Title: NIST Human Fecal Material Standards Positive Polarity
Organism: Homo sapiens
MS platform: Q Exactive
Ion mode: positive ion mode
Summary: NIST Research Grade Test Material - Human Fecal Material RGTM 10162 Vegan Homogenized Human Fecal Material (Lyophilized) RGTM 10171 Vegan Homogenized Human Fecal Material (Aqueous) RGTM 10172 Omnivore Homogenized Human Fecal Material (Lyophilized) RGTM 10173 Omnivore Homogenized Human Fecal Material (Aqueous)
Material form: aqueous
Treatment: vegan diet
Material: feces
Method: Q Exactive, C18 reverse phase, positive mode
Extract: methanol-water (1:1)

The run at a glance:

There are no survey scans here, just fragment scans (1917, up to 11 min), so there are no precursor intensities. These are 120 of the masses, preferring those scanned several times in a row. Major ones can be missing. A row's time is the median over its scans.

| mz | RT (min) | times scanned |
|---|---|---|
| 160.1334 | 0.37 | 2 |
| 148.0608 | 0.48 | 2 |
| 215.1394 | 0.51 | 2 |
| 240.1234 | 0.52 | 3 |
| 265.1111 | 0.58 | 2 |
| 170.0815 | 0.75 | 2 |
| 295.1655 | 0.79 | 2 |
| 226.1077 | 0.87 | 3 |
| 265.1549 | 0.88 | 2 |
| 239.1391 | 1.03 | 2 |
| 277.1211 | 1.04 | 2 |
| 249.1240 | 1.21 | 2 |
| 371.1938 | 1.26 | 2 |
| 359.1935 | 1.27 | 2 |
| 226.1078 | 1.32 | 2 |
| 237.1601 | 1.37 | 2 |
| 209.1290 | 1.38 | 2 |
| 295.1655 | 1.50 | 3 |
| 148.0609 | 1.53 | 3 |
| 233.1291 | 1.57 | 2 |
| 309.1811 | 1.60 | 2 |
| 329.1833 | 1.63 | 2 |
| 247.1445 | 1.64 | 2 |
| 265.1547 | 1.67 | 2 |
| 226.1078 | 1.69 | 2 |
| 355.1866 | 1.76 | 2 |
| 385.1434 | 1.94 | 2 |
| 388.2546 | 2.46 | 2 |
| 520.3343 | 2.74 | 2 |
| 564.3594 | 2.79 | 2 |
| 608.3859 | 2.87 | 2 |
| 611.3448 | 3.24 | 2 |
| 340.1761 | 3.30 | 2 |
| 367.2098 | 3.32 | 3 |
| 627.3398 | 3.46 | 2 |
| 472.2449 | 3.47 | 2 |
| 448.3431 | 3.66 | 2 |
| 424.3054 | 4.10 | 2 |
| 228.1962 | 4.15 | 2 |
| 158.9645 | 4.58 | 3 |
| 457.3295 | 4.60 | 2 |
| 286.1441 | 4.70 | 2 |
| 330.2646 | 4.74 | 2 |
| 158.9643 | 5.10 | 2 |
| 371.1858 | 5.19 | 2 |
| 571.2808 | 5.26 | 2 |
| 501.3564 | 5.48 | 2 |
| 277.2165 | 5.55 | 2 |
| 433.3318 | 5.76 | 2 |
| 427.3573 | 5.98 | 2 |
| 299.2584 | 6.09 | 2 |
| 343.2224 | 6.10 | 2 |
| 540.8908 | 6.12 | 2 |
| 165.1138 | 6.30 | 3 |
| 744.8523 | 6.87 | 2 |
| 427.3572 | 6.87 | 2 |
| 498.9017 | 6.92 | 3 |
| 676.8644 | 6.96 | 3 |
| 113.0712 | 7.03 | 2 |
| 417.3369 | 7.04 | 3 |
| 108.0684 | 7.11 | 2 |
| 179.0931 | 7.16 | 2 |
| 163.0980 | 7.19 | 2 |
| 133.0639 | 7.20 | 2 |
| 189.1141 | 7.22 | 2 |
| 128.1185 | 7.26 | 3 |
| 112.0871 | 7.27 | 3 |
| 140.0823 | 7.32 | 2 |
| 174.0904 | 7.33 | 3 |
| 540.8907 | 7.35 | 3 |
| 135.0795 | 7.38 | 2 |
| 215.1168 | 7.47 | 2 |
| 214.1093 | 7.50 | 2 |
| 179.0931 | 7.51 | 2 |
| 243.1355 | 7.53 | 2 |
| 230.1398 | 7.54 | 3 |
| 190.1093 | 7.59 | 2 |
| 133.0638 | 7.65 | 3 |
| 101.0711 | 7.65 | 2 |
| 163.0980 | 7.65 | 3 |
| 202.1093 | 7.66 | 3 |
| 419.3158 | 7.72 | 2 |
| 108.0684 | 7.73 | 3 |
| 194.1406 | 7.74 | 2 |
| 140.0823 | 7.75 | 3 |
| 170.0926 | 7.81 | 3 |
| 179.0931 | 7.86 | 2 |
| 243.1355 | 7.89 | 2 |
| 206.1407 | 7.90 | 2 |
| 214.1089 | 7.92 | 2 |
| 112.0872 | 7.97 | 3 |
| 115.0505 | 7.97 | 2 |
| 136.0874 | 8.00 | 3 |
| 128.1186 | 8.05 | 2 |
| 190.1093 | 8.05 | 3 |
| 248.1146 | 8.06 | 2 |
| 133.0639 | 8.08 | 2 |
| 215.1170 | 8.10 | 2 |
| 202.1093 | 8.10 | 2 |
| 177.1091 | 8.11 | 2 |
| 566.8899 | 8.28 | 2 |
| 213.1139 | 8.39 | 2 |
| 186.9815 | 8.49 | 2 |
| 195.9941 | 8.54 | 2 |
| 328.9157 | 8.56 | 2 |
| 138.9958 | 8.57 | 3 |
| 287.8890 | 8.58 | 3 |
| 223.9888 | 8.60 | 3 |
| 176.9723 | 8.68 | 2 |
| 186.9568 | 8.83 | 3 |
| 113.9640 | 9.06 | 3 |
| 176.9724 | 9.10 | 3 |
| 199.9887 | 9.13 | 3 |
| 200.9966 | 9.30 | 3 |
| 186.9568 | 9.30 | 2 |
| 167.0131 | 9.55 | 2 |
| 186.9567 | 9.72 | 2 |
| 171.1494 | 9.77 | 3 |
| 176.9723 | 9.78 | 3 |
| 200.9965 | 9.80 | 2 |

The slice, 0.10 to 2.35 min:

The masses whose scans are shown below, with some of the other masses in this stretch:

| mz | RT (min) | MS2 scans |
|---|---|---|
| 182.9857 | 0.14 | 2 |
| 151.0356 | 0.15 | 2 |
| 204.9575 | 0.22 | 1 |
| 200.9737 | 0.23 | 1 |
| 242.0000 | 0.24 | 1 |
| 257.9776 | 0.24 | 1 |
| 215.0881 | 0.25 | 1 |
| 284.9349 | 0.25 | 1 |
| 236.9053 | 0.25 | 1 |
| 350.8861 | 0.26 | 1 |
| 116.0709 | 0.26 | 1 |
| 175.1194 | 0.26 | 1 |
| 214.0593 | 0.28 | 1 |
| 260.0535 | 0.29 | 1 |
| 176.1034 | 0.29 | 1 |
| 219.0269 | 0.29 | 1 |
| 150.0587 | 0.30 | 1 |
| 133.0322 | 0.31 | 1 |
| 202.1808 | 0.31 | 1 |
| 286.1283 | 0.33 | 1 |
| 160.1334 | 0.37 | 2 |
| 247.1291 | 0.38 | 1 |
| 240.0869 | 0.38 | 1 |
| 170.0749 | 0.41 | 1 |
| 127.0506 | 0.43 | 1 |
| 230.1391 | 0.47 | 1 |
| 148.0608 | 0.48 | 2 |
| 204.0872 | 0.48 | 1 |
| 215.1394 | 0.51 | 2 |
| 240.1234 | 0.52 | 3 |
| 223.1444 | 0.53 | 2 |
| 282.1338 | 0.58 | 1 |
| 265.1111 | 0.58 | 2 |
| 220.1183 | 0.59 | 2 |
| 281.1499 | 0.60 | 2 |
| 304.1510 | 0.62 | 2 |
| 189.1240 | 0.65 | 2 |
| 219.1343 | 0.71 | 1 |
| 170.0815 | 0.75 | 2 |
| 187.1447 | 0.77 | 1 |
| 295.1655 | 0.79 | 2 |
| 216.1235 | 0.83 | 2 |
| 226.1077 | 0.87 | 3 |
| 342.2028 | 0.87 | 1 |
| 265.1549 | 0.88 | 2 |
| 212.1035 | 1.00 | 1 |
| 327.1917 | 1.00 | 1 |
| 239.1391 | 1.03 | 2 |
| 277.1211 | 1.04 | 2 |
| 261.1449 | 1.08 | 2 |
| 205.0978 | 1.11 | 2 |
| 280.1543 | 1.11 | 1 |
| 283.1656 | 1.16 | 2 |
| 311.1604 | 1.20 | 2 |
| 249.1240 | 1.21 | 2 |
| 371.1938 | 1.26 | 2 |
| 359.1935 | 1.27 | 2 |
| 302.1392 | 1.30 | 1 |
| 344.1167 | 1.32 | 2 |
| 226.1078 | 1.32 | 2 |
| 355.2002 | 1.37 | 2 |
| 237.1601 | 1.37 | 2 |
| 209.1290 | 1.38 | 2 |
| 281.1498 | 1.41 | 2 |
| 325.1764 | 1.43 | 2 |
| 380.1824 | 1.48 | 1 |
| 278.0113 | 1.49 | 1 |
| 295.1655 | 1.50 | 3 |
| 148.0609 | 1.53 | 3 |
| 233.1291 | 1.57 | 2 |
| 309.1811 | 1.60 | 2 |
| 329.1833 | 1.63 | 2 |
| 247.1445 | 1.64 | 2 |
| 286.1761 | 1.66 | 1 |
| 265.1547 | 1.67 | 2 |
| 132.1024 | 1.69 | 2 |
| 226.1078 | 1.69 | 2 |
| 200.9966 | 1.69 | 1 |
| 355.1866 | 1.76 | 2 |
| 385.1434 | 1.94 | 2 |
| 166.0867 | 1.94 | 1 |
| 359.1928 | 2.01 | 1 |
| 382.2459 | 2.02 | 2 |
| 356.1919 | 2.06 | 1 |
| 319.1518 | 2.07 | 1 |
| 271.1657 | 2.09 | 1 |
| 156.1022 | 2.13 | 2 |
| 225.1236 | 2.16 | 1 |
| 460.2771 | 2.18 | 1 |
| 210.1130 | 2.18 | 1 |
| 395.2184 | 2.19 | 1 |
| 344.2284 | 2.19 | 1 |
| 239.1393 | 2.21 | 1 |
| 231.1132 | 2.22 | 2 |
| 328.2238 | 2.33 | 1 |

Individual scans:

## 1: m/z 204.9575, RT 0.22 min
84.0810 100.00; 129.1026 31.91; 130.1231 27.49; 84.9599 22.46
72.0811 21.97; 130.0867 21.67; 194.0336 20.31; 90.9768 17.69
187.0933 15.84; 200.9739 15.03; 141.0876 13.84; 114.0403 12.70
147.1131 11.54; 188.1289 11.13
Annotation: Likely inorganic or metal-containing ion. This scan alone may not settle the call.

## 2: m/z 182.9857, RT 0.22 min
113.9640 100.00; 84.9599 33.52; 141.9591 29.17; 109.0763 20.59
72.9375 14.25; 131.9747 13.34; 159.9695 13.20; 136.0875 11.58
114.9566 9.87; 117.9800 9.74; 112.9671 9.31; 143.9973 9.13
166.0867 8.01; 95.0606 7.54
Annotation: Likely inorganic or metal-containing ion.

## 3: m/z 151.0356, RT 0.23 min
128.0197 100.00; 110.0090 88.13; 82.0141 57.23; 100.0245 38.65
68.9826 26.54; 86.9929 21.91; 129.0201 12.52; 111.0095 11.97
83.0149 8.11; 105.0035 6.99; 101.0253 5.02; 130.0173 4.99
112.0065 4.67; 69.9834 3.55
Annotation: Reads as magnesium adduct ion (MgC5H7N2O2+).

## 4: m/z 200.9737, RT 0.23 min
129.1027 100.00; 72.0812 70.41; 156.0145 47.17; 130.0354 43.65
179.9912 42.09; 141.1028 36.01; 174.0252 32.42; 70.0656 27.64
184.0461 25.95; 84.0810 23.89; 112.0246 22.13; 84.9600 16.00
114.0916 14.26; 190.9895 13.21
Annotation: Not annotated.

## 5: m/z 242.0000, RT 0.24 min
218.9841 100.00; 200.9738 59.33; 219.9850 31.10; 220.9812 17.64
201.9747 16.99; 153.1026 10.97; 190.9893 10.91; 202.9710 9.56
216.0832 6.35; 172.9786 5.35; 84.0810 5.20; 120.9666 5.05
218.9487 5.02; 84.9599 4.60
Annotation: Likely inorganic or metal-containing ion.

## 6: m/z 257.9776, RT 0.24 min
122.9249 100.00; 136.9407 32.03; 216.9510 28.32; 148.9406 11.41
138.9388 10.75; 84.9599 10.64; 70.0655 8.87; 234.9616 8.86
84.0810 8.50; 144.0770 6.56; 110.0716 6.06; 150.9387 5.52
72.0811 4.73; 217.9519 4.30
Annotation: Likely inorganic or metal-containing ion.

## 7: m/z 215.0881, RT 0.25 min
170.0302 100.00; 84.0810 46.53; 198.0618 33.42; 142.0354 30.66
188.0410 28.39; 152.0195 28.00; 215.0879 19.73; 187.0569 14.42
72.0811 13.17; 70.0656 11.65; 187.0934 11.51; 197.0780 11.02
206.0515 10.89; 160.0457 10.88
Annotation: Precursor loses NH3 to 198.0618, CO to 187.0934, C2H4 to 187.0569, C2H7N to 170.0302.

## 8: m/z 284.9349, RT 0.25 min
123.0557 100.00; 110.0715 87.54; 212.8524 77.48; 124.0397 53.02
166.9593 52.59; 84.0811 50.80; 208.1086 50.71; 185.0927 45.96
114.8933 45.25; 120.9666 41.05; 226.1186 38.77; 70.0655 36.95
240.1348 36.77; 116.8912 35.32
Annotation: Fragments with one fitting formula: 84.0811 C5H10N+, 70.0655 C4H8N+.

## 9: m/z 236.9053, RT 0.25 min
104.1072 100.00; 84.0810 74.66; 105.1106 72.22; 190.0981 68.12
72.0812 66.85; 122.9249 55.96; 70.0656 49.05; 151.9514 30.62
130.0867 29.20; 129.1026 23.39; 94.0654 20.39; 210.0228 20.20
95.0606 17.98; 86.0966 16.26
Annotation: No confident match or formula.

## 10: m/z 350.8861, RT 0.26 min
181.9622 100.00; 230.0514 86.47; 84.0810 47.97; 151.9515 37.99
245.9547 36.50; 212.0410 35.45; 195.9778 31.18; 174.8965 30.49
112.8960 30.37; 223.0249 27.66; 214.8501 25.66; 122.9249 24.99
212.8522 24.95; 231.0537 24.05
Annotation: Likely inorganic or metal-containing ion. This scan alone may not settle the call.

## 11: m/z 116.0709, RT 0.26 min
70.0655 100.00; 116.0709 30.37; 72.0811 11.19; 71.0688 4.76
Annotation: The ion is C5H10NO2+. Class: Carboxylic acids and derivatives. May be an in-source fragment.
Peak formulas, by exact mass:
- 70.0655: C4H8N+
- 72.0811: C4H10N+
- 116.0709: precursor

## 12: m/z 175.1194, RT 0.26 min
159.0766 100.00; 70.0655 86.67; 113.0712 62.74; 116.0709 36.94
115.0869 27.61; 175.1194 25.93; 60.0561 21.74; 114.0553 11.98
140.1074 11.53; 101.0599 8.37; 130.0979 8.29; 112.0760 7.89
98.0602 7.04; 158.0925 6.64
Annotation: [M+H]+ of C6H14N4O2, probably Arginine, NC(N)=NCCCC(N)C(=O)O. Class: Carboxylic acids and derivatives.
Possible structures for C6H14N4O2 [M+H]+ (probability):
- Arginine, NC(N)=NCCCC(N)C(=O)O 0.89
- something else 0.11
Peak formulas, by exact mass:
- 70.0655: C4H8N+
- 98.0602: C5H8NO+
- 113.0712: C5H9N2O+
- 114.0553: C5H8NO2+
- 115.0869: C5H11N2O+
- 116.0709: C5H10NO2+ (*CCCC(N)C(=O)O)
- 130.0979: C5H12N3O+
- 158.0925: C6H12N3O2+
- 175.1194: precursor

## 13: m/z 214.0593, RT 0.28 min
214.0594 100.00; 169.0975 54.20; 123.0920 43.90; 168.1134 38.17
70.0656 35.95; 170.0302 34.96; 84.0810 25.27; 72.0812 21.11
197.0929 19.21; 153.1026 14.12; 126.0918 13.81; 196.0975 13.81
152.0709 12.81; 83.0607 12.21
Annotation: Ion formula probably C6H13KN3O3+. This scan alone may not settle the call.

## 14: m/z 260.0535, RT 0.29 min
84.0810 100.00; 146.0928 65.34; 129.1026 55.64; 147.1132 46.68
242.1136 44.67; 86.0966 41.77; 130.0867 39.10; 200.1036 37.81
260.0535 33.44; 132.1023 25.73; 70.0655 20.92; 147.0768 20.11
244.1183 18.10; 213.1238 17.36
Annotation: Ion formula probably C6H15NO8P+. The call may need more than this one scan.

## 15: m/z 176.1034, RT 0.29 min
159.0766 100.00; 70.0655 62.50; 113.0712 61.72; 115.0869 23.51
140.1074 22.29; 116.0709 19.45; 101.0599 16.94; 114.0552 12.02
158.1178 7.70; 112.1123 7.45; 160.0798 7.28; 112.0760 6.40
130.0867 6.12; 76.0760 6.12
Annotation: Tentative: Citrulline (C6H13N3O3, [M+H]+), NC(=O)NCCCC(N)C(=O)O, or a close isomer. (Organic acids and derivatives > Carboxylic acids and derivatives).
Peak formulas, by exact mass:
- 70.0655: C4H8N+
- 113.0712: C5H9N2O+
- 114.0552: C5H8NO2+
- 115.0869: C5H11N2O+
- 116.0709: C5H10NO2+
- 159.0766: C6H11N2O3+

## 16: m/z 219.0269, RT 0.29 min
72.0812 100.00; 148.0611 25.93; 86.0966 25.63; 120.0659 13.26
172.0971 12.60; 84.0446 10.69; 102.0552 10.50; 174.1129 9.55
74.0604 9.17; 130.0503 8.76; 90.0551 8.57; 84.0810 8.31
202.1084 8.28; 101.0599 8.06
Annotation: Fragments with one fitting formula: 130.0503 C5H8NO3+, 102.0552 C4H8NO2+, 90.0551 C3H8NO2+, 84.0446 C4H6NO+, 74.0604 C3H8NO+.

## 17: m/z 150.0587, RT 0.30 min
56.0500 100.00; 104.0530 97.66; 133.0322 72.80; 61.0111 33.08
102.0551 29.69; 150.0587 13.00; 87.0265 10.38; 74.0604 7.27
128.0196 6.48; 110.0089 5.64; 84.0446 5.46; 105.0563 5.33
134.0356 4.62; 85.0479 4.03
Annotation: [M+H]+, C5H11NO2S, CSCCC(N)C(=O)O, Methionine [level 2].
Peak formulas, by exact mass:
- 56.0500: C3H6N+
- 61.0111: C2H5S+
- 74.0604: C3H8NO+
- 84.0446: C4H6NO+
- 87.0265: C4H7S+
- 102.0551: C4H8NO2+
- 104.0530: C4H10NS+
- 133.0322: C5H9O2S+
- 150.0587: precursor

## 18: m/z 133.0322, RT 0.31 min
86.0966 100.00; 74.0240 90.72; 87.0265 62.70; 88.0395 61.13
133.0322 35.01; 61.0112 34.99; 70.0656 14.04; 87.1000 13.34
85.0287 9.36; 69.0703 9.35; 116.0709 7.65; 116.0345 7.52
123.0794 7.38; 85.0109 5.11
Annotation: Comes out with scan 17, and the two masses fit one molecule, C5H11NO2S, as [M+H]+ there and [M+H-NH3]+ here. From this scan alone: Precursor loses CH2O2 to 87.0265. Fragments with one fitting formula: 85.0287 C4H5O2+, 69.0703 C5H9+.

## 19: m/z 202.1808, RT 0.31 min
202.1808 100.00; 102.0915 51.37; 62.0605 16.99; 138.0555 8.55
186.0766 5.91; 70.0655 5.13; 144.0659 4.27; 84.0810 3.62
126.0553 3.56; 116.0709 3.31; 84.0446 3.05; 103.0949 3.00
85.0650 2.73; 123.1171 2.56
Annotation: C11H23NO2, [M+H]+: 4-Hydroxy-1-(2-hydroxyethyl)-2,2,6,6-tetramethylpiperidine or an isomer (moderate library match). C1(C)(C)CC(O)CC(C)(C)N1CCO.
Peak formulas, by exact mass:
- 62.0605: C2H8NO+
- 84.0810: C5H10N+
- 85.0650: C5H9O+
- 102.0915: C5H12NO+
- 123.1171: C9H15+
- 202.1808: precursor

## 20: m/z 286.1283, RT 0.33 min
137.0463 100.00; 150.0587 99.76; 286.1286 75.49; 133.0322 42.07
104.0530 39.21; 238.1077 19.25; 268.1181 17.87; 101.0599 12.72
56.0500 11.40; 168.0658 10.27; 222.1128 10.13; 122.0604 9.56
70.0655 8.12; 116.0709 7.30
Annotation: Precursor loses H2O to 268.1181, CH2O2 + H2O to 222.1128. Fragments with one fitting formula: 168.0658 C8H10NO3+, 137.0463 C5H5N4O+, 122.0604 C7H8NO+, 116.0709 C5H10NO2+, 101.0599 C5H9O2+, 70.0655 C4H8N+, 56.0500 C3H6N+.

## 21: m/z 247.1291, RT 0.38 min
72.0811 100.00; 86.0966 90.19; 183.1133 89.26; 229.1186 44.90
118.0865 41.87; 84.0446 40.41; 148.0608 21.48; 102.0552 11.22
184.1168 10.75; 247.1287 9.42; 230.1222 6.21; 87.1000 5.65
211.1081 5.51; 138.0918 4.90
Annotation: Likely formula C10H18N2O5 ([M+H]+, ion C10H19N2O5+). Class: Carboxylic acids and derivatives.
Possible structures for C10H18N2O5 [M+H]+ (probability):
- H-glu-val-oh, CC(C)C(NC(=O)C(N)CCC(=O)O)C(=O)O 0.49
- gamma-glutamylvaline, CC(C)C(NC(=O)CCC(N)C(=O)O)C(=O)O 0.09
- something else 0.42
Peak formulas, by exact mass:
- 72.0811: C4H10N+
- 84.0446: C4H6NO+
- 86.0966: C5H12N+
- 102.0552: C4H8NO2+
- 118.0865: C5H12NO2+
- 138.0918: C8H12NO+
- 148.0608: C5H10NO4+
- 183.1133: C9H15N2O2+
- 211.1081: C10H15N2O3+
- 229.1186: C10H17N2O4+
- 247.1287: precursor

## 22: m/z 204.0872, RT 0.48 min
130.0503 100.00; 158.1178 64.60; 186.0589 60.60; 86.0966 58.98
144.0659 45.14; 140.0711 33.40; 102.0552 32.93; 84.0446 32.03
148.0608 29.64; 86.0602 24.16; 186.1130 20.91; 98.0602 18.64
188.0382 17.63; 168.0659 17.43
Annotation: Likely formula C8H13NO5 ([M+H]+, ion C8H14NO5+). Class: Carboxylic acids and derivatives.
Peak formulas, by exact mass:
- 84.0446: C4H6NO+
- 86.0602: C4H8NO+
- 86.0966: C5H12N+
- 98.0602: C5H8NO+
- 102.0552: C4H8NO2+
- 130.0503: C5H8NO3+
- 140.0711: C7H10NO2+
- 144.0659: C6H10NO3+
- 148.0608: C5H10NO4+
- 168.0659: C8H10NO3+

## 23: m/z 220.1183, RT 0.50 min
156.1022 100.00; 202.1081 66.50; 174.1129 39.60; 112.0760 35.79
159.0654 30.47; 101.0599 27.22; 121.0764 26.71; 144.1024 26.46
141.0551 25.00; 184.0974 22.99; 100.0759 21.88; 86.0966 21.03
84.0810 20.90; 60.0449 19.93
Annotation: Likely formula C9H17NO5 ([M+H]+, ion C9H18NO5+).
Peak formulas, by exact mass:
- 60.0449: C2H6NO+
- 84.0810: C5H10N+
- 86.0966: C5H12N+
- 100.0759: C5H10NO+
- 101.0599: C5H9O2+
- 112.0760: C6H10NO+
- 141.0551: C7H9O3+
- 144.1024: C7H14NO2+
- 156.1022: C8H14NO2+
- 159.0654: C7H11O4+
- 174.1129: C8H16NO3+
- 184.0974: C9H14NO3+
- 202.1081: C9H16NO4+

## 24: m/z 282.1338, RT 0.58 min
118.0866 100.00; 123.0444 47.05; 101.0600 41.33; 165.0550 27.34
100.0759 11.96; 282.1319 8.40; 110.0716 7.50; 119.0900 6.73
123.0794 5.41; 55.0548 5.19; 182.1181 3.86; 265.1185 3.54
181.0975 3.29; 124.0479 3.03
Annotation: Ion formula probably C14H20NO5+.
Possible structures for C14H19NO5 [M+H]+ (probability):
- CC(C)C(NC(=O)CCc1ccc(O)c(O)c1)C(=O)O (in silico) 0.11
- something else 0.89
Peak formulas, by exact mass:
- 55.0548: C4H7+
- 100.0759: C5H10NO+
- 101.0600: C5H9O2+
- 118.0866: C5H12NO2+
- 123.0444: C7H7O2+
- 165.0550: C9H9O3+
- 282.1319: precursor

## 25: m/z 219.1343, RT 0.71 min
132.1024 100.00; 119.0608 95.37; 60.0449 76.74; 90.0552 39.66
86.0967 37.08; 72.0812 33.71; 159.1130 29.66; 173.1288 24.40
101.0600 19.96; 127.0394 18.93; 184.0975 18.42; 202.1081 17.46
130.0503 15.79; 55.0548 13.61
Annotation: Likely formula C9H18N2O4 ([M+H]+, ion C9H19N2O4+).
Peak formulas, by exact mass:
- 55.0548: C4H7+
- 60.0449: C2H6NO+
- 72.0812: C4H10N+
- 86.0967: C5H12N+
- 90.0552: C3H8NO2+
- 101.0600: C5H9O2+
- 119.0608: C7H7N2+
- 127.0394: C6H7O3+
- 130.0503: C5H8NO3+
- 132.1024: C6H14NO2+
- 159.1130: C7H15N2O2+
- 173.1288: C8H17N2O2+
- 184.0975: C9H14NO3+
- 202.1081: C9H16NO4+

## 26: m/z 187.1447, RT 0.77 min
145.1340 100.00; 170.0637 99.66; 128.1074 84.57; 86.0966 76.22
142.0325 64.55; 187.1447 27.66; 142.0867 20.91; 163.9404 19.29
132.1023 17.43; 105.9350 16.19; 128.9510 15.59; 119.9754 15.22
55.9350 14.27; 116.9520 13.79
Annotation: [M+H]+ of C9H18N2O2: N-(5-acetamidopentyl)acetamide, CC(=O)NCCCCCNC(C)=O. Class: Carboxylic acids and derivatives.
Possible structures for C9H18N2O2 [M+H]+ (probability):
- N-(5-acetamidopentyl)acetamide, CC(=O)NCCCCCNC(C)=O 0.91
- something else 0.09
Peak formulas, by exact mass:
- 86.0966: C5H12N+
- 128.1074: C7H14NO+ (*CCCCCNC(C)=O)
- 132.1023: C6H14NO2+
- 142.0867: C7H12NO2+
- 145.1340: C7H17N2O+
- 187.1447: precursor

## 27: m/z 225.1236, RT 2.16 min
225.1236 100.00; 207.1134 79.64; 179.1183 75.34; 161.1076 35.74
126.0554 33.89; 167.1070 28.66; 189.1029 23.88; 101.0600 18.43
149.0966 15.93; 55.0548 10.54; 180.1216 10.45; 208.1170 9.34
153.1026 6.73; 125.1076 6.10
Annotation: The ion is C11H17N2O3+.
Peak formulas, by exact mass:
- 55.0548: C4H7+
- 101.0600: C5H9O2+
- 125.1076: C7H13N2+
- 126.0554: C6H8NO2+
- 149.0966: C10H13O+
- 153.1026: C8H13N2O+
- 161.1076: C10H13N2+
- 167.1070: C10H15O2+
- 179.1183: C10H15N2O+
- 189.1029: C11H13N2O+
- 207.1134: C11H15N2O2+
- 225.1236: precursor

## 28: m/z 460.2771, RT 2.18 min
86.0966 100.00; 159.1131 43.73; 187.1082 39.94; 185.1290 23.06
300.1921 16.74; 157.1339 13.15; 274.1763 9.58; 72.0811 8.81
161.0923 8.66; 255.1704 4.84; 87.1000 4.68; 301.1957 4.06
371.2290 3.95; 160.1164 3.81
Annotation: Likely formula C20H37N5O7 ([M+H]+, ion C20H38N5O7+).
Possible structures for C20H37N5O7 [M+H]+ (probability):
- CCC(C)C(NC(=O)C(NC(=O)C(N)CO)C(C)C)C(=O)NC(C)C(=O)NC(C)C(=O)O (in silico) 0.11
- something else 0.89
Peak formulas, by exact mass:
- 72.0811: C4H10N+
- 86.0966: C5H12N+
- 157.1339: C8H17N2O+
- 159.1131: C7H15N2O2+
- 161.0923: C6H13N2O3+
- 185.1290: C9H17N2O2+
- 187.1082: C8H15N2O3+
- 255.1704: C13H23N2O3+
- 274.1763: C12H24N3O4+
- 300.1921: C14H26N3O4+

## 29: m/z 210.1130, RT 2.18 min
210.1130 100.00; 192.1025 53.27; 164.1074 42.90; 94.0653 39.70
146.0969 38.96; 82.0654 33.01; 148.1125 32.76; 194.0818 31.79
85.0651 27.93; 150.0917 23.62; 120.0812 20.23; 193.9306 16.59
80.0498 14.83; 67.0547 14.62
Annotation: The ion is C11H16NO3+. May be an in-source fragment.
Peak formulas, by exact mass:
- 67.0547: C5H7+
- 80.0498: C5H6N+
- 82.0654: C5H8N+
- 85.0651: C5H9O+
- 94.0653: C6H8N+
- 120.0812: C8H10N+
- 146.0969: C10H12N+
- 148.1125: C10H14N+
- 150.0917: C9H12NO+
- 164.1074: C10H14NO+
- 192.1025: C11H14NO2+
- 194.0818: C10H12NO3+
- 210.1130: precursor

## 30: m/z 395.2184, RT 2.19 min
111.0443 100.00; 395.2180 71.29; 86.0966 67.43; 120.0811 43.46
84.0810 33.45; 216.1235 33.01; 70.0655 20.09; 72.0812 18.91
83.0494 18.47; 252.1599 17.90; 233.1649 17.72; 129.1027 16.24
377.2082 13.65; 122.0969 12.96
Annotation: Likely formula C20H30N2O6 ([M+H]+, ion C20H31N2O6+).
Peak formulas, by exact mass:
- 70.0655: C4H8N+
- 72.0812: C4H10N+
- 83.0494: C5H7O+
- 84.0810: C5H10N+
- 86.0966: C5H12N+
- 111.0443: C6H7O2+
- 120.0811: C8H10N+
- 122.0969: C8H12N+
- 129.1027: C6H13N2O+
- 216.1235: C10H18NO4+
- 233.1649: C14H21N2O+
- 252.1599: C14H22NO3+
- 377.2082: C20H29N2O5+
- 395.2180: precursor

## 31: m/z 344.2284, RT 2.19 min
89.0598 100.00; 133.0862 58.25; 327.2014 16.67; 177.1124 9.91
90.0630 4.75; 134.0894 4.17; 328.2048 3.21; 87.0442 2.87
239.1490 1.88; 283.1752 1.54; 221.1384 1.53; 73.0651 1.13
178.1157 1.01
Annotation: [M+NH4]+ of C14H30O8: heptaethylene glycol, OCCOCCOCCOCCOCCOCCOCCO.
Possible structures for C14H30O8 [M+NH4]+ (probability):
- heptaethylene glycol, OCCOCCOCCOCCOCCOCCOCCO 0.96
- something else 0.04
Peak formulas, by exact mass:
- 89.0598: C4H9O2+ (*CCOCCO)
- 133.0862: C6H13O3+ (*CCOCCOCCO)
- 177.1124: C8H17O4+ (*CCOCCOCCOCCO)
- 327.2014: C14H31O8+

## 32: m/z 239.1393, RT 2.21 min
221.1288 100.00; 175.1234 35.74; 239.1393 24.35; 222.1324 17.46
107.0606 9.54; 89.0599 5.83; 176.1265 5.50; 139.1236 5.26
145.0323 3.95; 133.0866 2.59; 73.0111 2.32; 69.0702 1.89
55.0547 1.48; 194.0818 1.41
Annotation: Likely formula C12H18N2O3 ([M+H]+, ion C12H19N2O3+). Class: Carboxylic acids and derivatives.
Peak formulas, by exact mass:
- 107.0606: C6H7N2+
- 139.1236: C8H15N2+
- 175.1234: C11H15N2+
- 221.1288: C12H17N2O2+
- 239.1393: precursor

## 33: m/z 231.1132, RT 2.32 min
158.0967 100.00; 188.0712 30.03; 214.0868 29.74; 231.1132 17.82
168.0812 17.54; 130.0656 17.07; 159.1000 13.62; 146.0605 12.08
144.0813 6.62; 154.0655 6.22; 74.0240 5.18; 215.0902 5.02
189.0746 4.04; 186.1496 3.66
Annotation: [M+H]+ of Tetrahydroharman-3-carboxylic acid (C13H14N2O2); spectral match. CC1NC(C(=O)O)Cc2c1[nH]c1ccccc21.
Peak formulas, by exact mass:
- 74.0240: C2H4NO2+
- 130.0656: C9H8N+ indolylmethyl (quinolinium)
- 144.0813: C10H10N+
- 146.0605: C9H8NO+
- 154.0655: C11H8N+
- 158.0967: C11H12N+
- 168.0812: C12H10N+
- 188.0712: C11H10NO2+
- 214.0868: C13H12NO2+
- 231.1132: precursor

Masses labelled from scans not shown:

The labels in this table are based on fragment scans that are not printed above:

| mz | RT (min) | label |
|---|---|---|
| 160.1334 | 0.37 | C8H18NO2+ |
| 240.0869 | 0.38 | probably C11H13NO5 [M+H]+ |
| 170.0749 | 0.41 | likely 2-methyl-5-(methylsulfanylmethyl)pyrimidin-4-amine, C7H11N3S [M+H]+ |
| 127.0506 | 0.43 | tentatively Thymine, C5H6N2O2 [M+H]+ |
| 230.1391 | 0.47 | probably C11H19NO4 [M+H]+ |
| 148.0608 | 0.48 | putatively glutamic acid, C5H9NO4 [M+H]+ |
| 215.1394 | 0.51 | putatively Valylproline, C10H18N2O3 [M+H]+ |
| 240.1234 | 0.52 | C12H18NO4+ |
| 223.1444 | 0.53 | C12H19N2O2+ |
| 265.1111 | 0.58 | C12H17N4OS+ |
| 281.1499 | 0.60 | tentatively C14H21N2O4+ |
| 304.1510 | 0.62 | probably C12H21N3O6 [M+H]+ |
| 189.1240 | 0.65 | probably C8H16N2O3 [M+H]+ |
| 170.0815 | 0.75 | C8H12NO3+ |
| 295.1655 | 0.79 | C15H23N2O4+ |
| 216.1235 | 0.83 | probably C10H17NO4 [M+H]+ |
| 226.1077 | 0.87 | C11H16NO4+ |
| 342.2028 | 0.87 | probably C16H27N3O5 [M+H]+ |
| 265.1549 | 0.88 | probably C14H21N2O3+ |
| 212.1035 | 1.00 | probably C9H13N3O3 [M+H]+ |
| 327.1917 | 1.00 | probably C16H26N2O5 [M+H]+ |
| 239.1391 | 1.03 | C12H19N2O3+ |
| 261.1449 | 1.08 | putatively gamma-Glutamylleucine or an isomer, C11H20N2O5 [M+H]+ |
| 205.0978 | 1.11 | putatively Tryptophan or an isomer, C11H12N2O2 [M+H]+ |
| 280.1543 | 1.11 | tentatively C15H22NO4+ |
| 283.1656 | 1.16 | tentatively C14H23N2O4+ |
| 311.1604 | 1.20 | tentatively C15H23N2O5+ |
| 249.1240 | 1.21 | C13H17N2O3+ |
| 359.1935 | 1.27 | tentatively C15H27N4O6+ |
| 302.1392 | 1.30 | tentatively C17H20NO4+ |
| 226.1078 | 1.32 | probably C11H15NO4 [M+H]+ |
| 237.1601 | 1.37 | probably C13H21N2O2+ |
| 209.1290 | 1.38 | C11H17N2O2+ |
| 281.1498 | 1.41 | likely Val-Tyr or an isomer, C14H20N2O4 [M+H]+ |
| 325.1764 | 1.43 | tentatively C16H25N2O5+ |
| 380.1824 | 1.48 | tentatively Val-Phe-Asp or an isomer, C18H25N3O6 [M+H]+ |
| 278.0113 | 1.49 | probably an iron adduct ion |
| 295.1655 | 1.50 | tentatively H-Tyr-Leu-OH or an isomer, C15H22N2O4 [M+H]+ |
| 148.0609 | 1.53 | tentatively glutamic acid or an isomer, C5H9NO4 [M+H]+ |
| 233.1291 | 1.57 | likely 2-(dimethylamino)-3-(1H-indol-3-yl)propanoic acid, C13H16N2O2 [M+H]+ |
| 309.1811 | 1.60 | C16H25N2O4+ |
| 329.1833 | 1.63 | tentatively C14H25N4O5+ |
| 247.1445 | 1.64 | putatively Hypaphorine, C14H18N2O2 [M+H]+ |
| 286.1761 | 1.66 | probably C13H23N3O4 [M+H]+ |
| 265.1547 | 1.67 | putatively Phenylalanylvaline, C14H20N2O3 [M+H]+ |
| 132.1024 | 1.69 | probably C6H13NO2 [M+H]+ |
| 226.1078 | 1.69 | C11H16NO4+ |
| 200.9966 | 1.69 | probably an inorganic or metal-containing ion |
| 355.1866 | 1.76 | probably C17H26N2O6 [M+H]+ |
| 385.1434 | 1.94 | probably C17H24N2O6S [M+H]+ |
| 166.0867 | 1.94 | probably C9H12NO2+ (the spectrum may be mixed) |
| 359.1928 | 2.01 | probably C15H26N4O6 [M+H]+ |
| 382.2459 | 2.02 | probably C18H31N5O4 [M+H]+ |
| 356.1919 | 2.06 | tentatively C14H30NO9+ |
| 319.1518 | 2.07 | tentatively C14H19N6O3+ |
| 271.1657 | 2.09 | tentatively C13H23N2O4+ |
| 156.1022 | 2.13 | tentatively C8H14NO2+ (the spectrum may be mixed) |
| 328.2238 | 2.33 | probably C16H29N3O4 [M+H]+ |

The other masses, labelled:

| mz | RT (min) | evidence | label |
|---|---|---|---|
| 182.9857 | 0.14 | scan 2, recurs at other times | probably an inorganic or metal-containing ion (perhaps background, or a peak's tail) |
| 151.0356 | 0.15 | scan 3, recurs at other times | probably a magnesium adduct ion (perhaps background, or a peak's tail) |
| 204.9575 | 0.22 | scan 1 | probably an inorganic or metal-containing ion |
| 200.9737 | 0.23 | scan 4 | unlabelled |
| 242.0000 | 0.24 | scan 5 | probably an inorganic or metal-containing ion |
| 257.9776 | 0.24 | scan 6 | probably an inorganic or metal-containing ion |
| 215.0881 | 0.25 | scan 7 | unlabelled |
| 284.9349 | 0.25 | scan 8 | unlabelled |
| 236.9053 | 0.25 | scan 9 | unlabelled |
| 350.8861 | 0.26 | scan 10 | probably an inorganic or metal-containing ion |
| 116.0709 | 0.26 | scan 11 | C5H10NO2+ |
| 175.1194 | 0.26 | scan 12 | likely Arginine, C6H14N4O2 [M+H]+ |
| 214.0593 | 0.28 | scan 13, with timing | probably [M+K]+ of the molecule that gives 176.1034 (tentatively Citrulline or an isomer) |
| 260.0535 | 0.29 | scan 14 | tentatively C6H15NO8P+ |
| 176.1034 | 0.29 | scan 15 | tentatively Citrulline or an isomer, C6H13N3O3 [M+H]+ |
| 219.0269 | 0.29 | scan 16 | unlabelled |
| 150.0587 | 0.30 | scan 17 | putatively Methionine, C5H11NO2S [M+H]+ |
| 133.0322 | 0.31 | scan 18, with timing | probably [M+H-NH3]+ of the molecule that gives 150.0587 (putatively Methionine) |
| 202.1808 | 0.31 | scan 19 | tentatively 4-Hydroxy-1-(2-hydroxyethyl)-2,2,6,6-tetramethylpiperidine or an isomer, C11H23NO2 [M+H]+, usually a lab contaminant |
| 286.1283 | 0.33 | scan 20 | unlabelled |
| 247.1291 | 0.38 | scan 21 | probably C10H18N2O5 [M+H]+ |
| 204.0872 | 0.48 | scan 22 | probably C8H13NO5 [M+H]+ |
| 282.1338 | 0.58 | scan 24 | tentatively C14H20NO5+ |
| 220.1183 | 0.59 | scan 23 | probably C9H17NO5 [M+H]+ |
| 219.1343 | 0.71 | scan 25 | probably C9H18N2O4 [M+H]+ |
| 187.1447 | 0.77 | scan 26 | N-(5-acetamidopentyl)acetamide, C9H18N2O2 [M+H]+ |
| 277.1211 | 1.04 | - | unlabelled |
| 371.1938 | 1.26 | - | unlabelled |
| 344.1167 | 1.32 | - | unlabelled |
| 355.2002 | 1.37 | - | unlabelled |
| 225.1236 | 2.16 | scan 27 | C11H17N2O3+ |
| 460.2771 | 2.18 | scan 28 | probably C20H37N5O7 [M+H]+ |
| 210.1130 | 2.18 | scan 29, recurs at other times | C11H16NO3+ (perhaps background, or a peak's tail) |
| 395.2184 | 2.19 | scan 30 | probably C20H30N2O6 [M+H]+ |
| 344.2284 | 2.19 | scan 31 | heptaethylene glycol, C14H30O8 [M+NH4]+, usually a lab contaminant |
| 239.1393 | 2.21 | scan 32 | probably C12H18N2O3 [M+H]+ |
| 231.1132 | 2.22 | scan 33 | putatively Tetrahydroharman-3-carboxylic acid, C13H14N2O2 [M+H]+ |

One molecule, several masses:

- At 0.29 min, 2 masses probably come from one molecule, tentatively Citrulline or an isomer (C6H13N3O3): 176.1034 [M+H]+ and 214.0593 [M+K]+.
- At 0.30 min, 2 masses probably come from one molecule, putatively Methionine (C5H11NO2S): 150.0587 [M+H]+ and 133.0322 [M+H-NH3]+.